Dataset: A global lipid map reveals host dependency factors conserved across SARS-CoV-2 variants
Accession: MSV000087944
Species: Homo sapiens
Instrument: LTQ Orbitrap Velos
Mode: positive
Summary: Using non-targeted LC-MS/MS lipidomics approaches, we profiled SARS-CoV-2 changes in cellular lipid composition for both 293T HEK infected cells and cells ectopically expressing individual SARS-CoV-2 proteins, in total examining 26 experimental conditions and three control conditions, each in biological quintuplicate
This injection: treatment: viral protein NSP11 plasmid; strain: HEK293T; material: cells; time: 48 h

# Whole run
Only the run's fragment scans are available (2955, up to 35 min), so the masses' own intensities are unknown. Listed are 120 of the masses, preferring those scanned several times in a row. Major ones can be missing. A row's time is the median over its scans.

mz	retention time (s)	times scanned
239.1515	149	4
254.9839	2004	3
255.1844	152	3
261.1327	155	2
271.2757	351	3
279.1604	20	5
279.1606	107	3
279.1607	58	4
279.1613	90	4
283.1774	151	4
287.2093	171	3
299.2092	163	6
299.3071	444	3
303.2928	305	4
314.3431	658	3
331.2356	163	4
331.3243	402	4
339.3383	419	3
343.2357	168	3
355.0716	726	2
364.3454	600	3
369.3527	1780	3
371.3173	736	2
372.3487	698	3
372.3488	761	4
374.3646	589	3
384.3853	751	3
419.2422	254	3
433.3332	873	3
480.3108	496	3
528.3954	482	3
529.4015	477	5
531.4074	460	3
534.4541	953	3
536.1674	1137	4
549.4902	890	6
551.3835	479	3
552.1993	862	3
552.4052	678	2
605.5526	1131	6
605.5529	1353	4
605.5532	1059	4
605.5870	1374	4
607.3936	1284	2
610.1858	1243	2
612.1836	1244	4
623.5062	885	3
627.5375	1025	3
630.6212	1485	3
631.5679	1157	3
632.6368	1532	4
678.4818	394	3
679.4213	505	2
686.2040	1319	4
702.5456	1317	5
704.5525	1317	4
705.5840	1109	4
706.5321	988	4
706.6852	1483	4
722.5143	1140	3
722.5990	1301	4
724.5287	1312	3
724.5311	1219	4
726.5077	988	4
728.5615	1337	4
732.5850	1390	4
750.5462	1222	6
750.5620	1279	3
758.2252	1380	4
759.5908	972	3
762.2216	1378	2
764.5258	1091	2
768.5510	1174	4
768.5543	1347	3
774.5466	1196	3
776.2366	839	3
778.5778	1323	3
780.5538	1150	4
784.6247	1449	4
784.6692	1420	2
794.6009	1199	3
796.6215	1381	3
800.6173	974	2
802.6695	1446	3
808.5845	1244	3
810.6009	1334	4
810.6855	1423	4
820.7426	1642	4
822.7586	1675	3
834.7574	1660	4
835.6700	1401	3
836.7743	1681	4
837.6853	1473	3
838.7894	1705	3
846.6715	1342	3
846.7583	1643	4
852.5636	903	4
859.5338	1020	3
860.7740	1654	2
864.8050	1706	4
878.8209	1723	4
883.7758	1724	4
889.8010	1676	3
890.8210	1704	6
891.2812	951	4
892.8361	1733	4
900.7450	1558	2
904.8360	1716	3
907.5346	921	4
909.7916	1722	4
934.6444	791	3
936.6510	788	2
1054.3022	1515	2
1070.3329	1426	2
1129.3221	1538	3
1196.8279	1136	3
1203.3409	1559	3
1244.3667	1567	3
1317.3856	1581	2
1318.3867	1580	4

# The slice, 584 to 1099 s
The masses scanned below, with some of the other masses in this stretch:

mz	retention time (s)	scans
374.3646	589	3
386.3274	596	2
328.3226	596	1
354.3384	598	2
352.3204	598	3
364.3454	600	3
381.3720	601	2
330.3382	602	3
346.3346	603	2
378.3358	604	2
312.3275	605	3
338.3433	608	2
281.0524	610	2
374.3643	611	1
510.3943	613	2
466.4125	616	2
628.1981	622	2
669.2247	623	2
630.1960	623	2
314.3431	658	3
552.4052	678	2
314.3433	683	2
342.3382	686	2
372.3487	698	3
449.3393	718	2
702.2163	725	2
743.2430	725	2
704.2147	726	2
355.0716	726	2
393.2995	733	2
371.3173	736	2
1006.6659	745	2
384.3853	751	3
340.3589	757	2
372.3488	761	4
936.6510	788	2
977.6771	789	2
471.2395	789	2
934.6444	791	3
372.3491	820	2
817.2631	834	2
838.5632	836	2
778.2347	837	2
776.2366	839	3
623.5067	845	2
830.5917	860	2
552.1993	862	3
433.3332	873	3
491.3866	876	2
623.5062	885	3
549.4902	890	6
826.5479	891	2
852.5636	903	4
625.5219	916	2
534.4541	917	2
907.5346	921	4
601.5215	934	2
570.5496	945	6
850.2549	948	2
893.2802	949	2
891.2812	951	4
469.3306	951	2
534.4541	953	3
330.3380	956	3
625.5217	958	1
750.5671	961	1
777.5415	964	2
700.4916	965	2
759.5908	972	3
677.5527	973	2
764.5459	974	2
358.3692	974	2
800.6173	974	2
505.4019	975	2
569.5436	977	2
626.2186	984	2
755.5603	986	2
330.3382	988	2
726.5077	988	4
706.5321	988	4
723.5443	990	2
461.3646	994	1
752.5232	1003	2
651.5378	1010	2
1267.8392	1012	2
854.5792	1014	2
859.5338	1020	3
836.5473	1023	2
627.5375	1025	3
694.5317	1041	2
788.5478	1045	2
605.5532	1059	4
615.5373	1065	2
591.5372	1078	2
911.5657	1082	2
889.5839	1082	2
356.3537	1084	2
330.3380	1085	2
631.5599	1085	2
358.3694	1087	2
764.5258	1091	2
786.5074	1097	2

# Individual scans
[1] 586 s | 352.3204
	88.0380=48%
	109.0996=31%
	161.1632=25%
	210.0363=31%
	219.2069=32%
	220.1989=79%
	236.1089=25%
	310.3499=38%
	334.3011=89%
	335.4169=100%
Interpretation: The ion is C20H43NNaO2+. This ion alone may not settle the call. Much of the strong signal is not assigned to this ion.

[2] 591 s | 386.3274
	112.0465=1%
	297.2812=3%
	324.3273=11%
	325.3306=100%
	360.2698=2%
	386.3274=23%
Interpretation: Best ion formula, uncertain: C22H44NO4+. This scan alone may not settle the call. Much of the strong signal is not assigned to this ion.

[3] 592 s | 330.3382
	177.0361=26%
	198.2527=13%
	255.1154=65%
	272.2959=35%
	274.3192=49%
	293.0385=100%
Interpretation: Best ion formula, uncertain: C20H44NO2+. Much of the strong signal is not assigned to this ion.

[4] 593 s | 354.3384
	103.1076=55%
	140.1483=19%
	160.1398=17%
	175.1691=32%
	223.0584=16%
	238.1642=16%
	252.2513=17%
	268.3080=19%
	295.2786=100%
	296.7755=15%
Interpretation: Best ion formula, uncertain: C22H44NO2+. This scan alone may not settle the call. Much of the strong signal is not assigned to this ion.

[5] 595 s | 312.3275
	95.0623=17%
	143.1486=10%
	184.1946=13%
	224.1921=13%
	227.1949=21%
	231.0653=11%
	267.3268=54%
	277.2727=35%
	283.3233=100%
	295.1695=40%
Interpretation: Best ion formula, uncertain: C20H42NO+. Much of the strong signal is not assigned to this ion.

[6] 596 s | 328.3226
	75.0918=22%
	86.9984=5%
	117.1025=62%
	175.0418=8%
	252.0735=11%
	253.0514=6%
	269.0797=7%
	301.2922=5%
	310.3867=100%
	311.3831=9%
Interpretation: Best ion formula, uncertain: C20H42NO2+. Much of the strong signal is not assigned to this ion.

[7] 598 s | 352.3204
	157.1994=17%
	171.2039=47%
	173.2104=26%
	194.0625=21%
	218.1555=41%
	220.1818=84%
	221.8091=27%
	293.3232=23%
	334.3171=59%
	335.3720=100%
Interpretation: Best ion formula, uncertain: C20H43NNaO2+. This ion alone may not settle the call. Much of the strong signal is not assigned to this ion.

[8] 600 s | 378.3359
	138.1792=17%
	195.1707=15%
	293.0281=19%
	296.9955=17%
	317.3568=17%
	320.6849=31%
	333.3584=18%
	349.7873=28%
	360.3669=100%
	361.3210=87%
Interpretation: The ion is C22H45NNaO2+. This ion alone may not settle the call. Much of the strong signal is not assigned to this ion.

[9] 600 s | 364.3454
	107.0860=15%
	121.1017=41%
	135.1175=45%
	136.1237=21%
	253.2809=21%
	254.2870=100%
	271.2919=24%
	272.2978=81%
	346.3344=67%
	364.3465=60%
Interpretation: Mass differences fit H2O to 346.3344. By mass alone: 135.1175 C10H15+, 121.1017 C9H13+, 107.0860 C8H11+.

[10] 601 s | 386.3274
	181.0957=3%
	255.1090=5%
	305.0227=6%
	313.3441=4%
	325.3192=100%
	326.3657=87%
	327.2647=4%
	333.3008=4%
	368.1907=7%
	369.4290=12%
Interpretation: Best ion formula, uncertain: C22H44NO4+.

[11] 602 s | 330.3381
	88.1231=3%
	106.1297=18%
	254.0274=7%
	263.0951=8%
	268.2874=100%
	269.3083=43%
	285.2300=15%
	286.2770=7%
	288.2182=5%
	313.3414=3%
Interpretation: Best ion formula, uncertain: C20H44NO2+. Much of the strong signal is not assigned to this ion.

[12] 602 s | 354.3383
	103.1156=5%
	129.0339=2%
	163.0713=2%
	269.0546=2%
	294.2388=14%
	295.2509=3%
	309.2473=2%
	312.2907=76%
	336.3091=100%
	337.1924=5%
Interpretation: Best ion formula, uncertain: C22H44NO2+. This scan alone may not settle the call. Much of the strong signal is not assigned to this ion.

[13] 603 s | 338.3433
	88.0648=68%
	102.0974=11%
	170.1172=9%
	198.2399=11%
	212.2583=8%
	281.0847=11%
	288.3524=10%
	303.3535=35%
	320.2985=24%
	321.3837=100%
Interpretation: Best ion formula, uncertain: C22H44NO+. This scan alone may not settle the call. Much of the strong signal is not assigned to this ion.

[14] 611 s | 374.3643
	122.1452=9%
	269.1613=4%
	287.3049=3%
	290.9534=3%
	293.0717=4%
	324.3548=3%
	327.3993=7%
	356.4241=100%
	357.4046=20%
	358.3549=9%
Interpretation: Best ion formula, uncertain: C22H48NO3+. This ion alone may not settle the call. Much of the strong signal is not assigned to this ion.

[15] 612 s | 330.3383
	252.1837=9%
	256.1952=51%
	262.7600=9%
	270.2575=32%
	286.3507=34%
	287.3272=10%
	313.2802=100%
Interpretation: Best ion formula, uncertain: C20H44NO2+. Much of the strong signal is not assigned to this ion.

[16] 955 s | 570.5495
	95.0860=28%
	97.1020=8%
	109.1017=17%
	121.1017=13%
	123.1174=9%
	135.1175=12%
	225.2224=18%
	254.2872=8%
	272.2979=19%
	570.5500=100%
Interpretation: By mass alone: 135.1175 C10H15+, 123.1174 C9H15+, 121.1017 C9H13+, 109.1017 C8H13+, 97.1020 C7H13+, 95.0860 C7H11+.

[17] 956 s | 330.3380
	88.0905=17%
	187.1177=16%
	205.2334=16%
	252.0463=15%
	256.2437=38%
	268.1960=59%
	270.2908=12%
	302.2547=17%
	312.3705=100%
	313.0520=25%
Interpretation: Best ion formula, uncertain: C20H44NO2+. Much of the strong signal is not assigned to this ion.

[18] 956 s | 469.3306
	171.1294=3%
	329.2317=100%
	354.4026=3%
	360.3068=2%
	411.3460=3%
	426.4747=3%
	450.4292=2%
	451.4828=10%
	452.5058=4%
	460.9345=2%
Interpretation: Best ion formula, uncertain: C28H46NaO4+. This ion alone may not settle the call. Much of the strong signal is not assigned to this ion.

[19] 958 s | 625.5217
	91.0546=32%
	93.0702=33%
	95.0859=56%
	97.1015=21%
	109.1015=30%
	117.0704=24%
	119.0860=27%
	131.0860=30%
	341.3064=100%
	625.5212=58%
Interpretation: Best ion formula, uncertain: C41H69O4+.
Fragment ions:
m/z 91.0546 C7H7+
m/z 93.0702 C7H9+
m/z 95.0859 C7H11+
m/z 97.1015 C7H13+
m/z 109.1015 C8H13+
m/z 117.0704 C9H9+
m/z 119.0860 C9H11+
m/z 131.0860 C10H11+
m/z 341.3064 C21H41O3+
m/z 625.5212 precursor

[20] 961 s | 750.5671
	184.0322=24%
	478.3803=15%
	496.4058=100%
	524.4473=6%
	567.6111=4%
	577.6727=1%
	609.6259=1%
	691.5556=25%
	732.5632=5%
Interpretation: Best ion formula, uncertain: C40H81NO9P+. This scan alone may not settle the call. (p = 0.70).
Fragment ions:
m/z 524.4473 C28H63NO5P+
m/z 567.6111 C38H79O2+

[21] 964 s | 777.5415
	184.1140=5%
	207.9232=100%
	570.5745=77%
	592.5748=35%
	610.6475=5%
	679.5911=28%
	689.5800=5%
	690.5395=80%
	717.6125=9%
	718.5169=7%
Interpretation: Best ion formula, uncertain: C40H78N2O10P+.

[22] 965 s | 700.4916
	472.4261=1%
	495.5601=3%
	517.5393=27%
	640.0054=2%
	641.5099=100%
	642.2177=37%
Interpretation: The ion is C36H72NNaO8P+. This scan alone may not settle the call. Much of the strong signal is not assigned to this ion.

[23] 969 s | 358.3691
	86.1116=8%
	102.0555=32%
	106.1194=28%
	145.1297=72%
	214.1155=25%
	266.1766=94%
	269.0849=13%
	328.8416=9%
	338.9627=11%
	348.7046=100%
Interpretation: Best ion formula, uncertain: C22H48NO2+. Much of the strong signal is not assigned to this ion.

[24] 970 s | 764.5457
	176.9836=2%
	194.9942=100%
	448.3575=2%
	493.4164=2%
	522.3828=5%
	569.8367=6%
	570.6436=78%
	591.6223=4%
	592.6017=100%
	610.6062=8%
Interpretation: Best ion formula, uncertain: C40H79NO10P+. This scan alone may not settle the call.

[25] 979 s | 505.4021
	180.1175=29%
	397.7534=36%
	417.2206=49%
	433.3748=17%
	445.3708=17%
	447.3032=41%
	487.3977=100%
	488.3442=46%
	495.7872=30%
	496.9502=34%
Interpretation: Best ion formula, uncertain: C30H53N2O4+. This scan alone may not settle the call. Much of the strong signal is not assigned to this ion.

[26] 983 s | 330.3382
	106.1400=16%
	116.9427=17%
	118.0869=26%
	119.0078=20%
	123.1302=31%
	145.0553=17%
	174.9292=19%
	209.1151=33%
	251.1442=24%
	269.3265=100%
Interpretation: Best ion formula, uncertain: C20H44NO2+. Much of the strong signal is not assigned to this ion.

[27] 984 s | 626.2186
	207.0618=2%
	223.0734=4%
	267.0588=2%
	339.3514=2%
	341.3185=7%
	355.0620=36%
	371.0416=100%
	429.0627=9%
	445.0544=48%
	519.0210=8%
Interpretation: Likely siloxane background ion. This scan alone may not settle the call. (p = 0.93)

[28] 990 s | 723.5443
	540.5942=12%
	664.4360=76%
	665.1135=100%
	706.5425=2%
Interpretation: The ion is C39H77N2NaO6P+. This scan alone may not settle the call. Much of the strong signal is not assigned to this ion.

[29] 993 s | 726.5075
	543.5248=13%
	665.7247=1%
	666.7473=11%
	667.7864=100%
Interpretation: Best ion formula, uncertain: C38H74NNaO8P+. This scan alone may not settle the call. Much of the strong signal is not assigned to this ion.

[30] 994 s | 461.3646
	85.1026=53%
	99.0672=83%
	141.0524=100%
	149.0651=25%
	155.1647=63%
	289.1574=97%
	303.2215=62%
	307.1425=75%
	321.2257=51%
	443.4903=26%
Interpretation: Best ion formula, uncertain: C29H49O4+. This scan alone may not settle the call. Much of the strong signal is not assigned to this ion.

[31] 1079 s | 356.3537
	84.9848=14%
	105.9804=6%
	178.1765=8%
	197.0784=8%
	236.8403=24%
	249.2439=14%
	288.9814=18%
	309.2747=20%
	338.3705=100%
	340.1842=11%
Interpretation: The ion is C22H46NO2+. Much of the strong signal is not assigned to this ion.

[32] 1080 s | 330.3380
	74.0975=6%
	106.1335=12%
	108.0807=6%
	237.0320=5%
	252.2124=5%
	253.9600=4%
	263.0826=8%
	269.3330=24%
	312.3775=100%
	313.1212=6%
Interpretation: Best ion formula, uncertain: C20H44NO2+. Much of the strong signal is not assigned to this ion.

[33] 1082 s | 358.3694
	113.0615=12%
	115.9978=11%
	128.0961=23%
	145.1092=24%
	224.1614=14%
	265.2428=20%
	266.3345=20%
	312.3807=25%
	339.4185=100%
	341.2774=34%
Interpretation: Best ion formula, uncertain: C22H48NO2+.

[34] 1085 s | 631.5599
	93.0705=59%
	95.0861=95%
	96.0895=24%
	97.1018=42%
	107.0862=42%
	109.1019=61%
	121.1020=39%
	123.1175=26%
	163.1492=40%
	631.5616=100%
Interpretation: By mass alone: 163.1492 C12H19+, 123.1175 C9H15+, 121.1020 C9H13+, 109.1019 C8H13+, 107.0862 C8H11+, 97.1018 C7H13+, 95.0861 C7H11+, 93.0705 C7H9+. Formula candidates: C43H71N2O+, score 0.09.

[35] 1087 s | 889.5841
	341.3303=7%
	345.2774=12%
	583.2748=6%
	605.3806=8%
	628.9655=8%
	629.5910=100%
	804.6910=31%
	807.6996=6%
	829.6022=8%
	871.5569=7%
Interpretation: A weak lead: PI 38:3, C47H85O13P, [M+H]+. This scan alone may not settle the call. (p = 0.69).
Fragment ions:
m/z 629.5910 C42H77O3+

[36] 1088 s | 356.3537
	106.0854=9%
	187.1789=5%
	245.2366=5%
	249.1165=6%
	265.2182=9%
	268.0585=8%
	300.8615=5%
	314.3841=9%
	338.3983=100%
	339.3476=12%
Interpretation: The ion is C22H46NO2+. Much of the strong signal is not assigned to this ion.

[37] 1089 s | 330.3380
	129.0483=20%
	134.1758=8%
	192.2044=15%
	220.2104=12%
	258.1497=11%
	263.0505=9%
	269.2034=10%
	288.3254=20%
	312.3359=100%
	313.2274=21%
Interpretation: Best ion formula, uncertain: C20H44NO2+. Much of the strong signal is not assigned to this ion.

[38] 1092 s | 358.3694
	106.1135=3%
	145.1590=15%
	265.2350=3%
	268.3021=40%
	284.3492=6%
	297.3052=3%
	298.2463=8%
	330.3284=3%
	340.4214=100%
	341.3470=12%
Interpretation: The ion is C22H48NO2+.

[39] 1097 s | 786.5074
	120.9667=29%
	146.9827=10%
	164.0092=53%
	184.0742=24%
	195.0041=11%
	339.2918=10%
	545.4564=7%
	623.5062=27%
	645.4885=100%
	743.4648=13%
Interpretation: Best ion formula, uncertain: C43H74NNaO8P+. (p = 0.80). Class: Glycerophospholipids.
Fragment ions:
m/z 146.9827 C2H5NaO4P+
m/z 164.0092 C2H8NNaO4P+
m/z 195.0041 C3H9NaO6P+
m/z 339.2918 C21H39O3+
m/z 545.4564 C33H62NaO4+
m/z 743.4648 C41H69NaO8P+

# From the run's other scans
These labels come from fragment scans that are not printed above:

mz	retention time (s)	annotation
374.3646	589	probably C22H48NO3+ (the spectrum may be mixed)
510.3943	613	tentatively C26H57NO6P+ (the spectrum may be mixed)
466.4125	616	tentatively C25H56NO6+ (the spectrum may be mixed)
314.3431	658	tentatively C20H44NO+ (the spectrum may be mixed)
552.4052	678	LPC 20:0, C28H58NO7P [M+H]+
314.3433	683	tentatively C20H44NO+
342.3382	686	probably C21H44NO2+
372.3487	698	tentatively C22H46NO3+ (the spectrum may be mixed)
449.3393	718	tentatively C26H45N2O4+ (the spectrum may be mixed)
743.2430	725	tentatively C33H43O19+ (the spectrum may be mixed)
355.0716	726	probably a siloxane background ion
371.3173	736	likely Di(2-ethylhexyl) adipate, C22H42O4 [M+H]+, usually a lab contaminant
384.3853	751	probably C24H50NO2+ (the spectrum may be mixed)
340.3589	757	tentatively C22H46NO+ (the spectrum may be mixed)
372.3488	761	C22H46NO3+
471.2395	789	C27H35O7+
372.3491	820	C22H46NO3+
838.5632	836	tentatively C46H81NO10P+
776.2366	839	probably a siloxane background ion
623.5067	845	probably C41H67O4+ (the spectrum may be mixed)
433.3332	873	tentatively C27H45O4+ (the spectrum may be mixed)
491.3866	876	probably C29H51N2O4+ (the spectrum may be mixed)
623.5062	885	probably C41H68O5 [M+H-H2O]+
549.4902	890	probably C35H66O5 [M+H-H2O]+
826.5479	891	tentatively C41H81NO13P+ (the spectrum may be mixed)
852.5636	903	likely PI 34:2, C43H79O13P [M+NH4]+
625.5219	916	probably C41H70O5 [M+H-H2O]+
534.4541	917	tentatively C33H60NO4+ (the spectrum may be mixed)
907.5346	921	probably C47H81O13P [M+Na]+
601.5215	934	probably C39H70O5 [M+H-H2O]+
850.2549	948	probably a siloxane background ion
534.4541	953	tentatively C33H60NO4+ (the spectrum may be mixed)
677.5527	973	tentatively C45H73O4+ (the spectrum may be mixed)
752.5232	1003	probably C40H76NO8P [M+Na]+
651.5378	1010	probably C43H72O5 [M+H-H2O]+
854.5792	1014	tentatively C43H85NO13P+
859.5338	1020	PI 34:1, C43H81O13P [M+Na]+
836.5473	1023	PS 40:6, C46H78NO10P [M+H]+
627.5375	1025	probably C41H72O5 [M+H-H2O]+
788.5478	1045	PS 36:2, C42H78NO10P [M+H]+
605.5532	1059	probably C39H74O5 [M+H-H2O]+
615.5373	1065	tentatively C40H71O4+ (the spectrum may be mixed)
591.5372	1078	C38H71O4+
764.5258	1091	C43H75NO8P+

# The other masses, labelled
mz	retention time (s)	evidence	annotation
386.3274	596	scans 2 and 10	tentatively C22H44NO4+ (the spectrum may be mixed)
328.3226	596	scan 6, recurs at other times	tentatively C20H42NO2+ (the spectrum may be mixed) (perhaps background, or a peak's tail)
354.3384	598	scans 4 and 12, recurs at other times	tentatively C22H44NO2+ (the spectrum may be mixed) (perhaps background, or a peak's tail)
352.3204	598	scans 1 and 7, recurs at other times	probably C20H43NNaO2+ (the spectrum may be mixed) (perhaps background, or a peak's tail)
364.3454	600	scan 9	not assigned
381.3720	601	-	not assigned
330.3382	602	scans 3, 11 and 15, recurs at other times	tentatively C20H44NO2+ (the spectrum may be mixed) (perhaps background, or a peak's tail)
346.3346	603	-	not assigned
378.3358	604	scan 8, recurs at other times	probably C22H45NNaO2+ (the spectrum may be mixed) (perhaps background, or a peak's tail)
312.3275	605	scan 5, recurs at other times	tentatively C20H42NO+ (the spectrum may be mixed) (perhaps background, or a peak's tail)
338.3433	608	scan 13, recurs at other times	tentatively C22H44NO+ (the spectrum may be mixed) (perhaps background, or a peak's tail)
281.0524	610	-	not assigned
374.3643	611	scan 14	tentatively C22H48NO3+ (the spectrum may be mixed)
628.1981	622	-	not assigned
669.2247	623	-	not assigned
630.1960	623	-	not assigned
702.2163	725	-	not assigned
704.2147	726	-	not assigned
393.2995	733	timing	probably [M+Na]+ of the molecule that gives 371.3173 (likely Di(2-ethylhexyl) adipate), usually a lab contaminant
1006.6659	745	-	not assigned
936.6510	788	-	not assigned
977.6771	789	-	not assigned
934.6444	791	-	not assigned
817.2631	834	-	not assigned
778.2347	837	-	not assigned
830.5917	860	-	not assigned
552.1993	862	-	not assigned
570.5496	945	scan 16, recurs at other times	not assigned (perhaps background, or a peak's tail)
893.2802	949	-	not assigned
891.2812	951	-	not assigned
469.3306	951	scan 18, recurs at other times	tentatively C28H46NaO4+ (the spectrum may be mixed) (perhaps background, or a peak's tail)
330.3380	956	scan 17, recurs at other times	tentatively C20H44NO2+ (the spectrum may be mixed) (perhaps background, or a peak's tail)
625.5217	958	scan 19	tentatively C41H69O4+
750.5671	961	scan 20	tentatively C40H81NO9P+
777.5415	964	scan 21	tentatively C40H78N2O10P+
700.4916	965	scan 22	probably C36H72NNaO8P+ (the spectrum may be mixed)
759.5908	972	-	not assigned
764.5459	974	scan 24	tentatively C40H79NO10P+
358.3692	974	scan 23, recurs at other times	tentatively C22H48NO2+ (the spectrum may be mixed) (perhaps background, or a peak's tail)
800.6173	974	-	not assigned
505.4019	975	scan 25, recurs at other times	tentatively C30H53N2O4+ (the spectrum may be mixed) (perhaps background, or a peak's tail)
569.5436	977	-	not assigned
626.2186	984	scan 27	probably a siloxane background ion
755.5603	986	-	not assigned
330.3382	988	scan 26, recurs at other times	tentatively C20H44NO2+ (the spectrum may be mixed) (perhaps background, or a peak's tail)
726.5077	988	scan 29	tentatively C38H74NNaO8P+ (the spectrum may be mixed)
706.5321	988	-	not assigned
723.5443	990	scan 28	probably C39H77N2NaO6P+ (the spectrum may be mixed)
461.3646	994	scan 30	tentatively C29H49O4+ (the spectrum may be mixed)
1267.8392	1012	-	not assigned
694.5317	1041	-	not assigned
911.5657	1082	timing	probably [M+Na]+ of the molecule that gives 889.5839 (tentatively PI 38:3)
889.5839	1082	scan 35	tentatively PI 38:3, C47H85O13P [M+H]+
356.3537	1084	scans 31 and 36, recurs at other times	probably C22H46NO2+ (the spectrum may be mixed) (perhaps background, or a peak's tail)
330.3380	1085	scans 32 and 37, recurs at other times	tentatively C20H44NO2+ (the spectrum may be mixed) (perhaps background, or a peak's tail)
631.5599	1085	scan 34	not assigned
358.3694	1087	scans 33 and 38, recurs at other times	tentatively C22H48NO2+ (perhaps background, or a peak's tail)
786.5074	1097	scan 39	tentatively C43H74NNaO8P+

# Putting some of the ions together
- At 736 s, 2 masses probably come from one molecule, likely Di(2-ethylhexyl) adipate (C22H42O4), usually a lab contaminant: 371.3173 [M+H]+ and 393.2995 [M+Na]+.
- At 1082 s, 2 masses probably come from one molecule, tentatively PI 38:3 (C47H85O13P): 889.5839 [M+H]+ and 911.5657 [M+Na]+.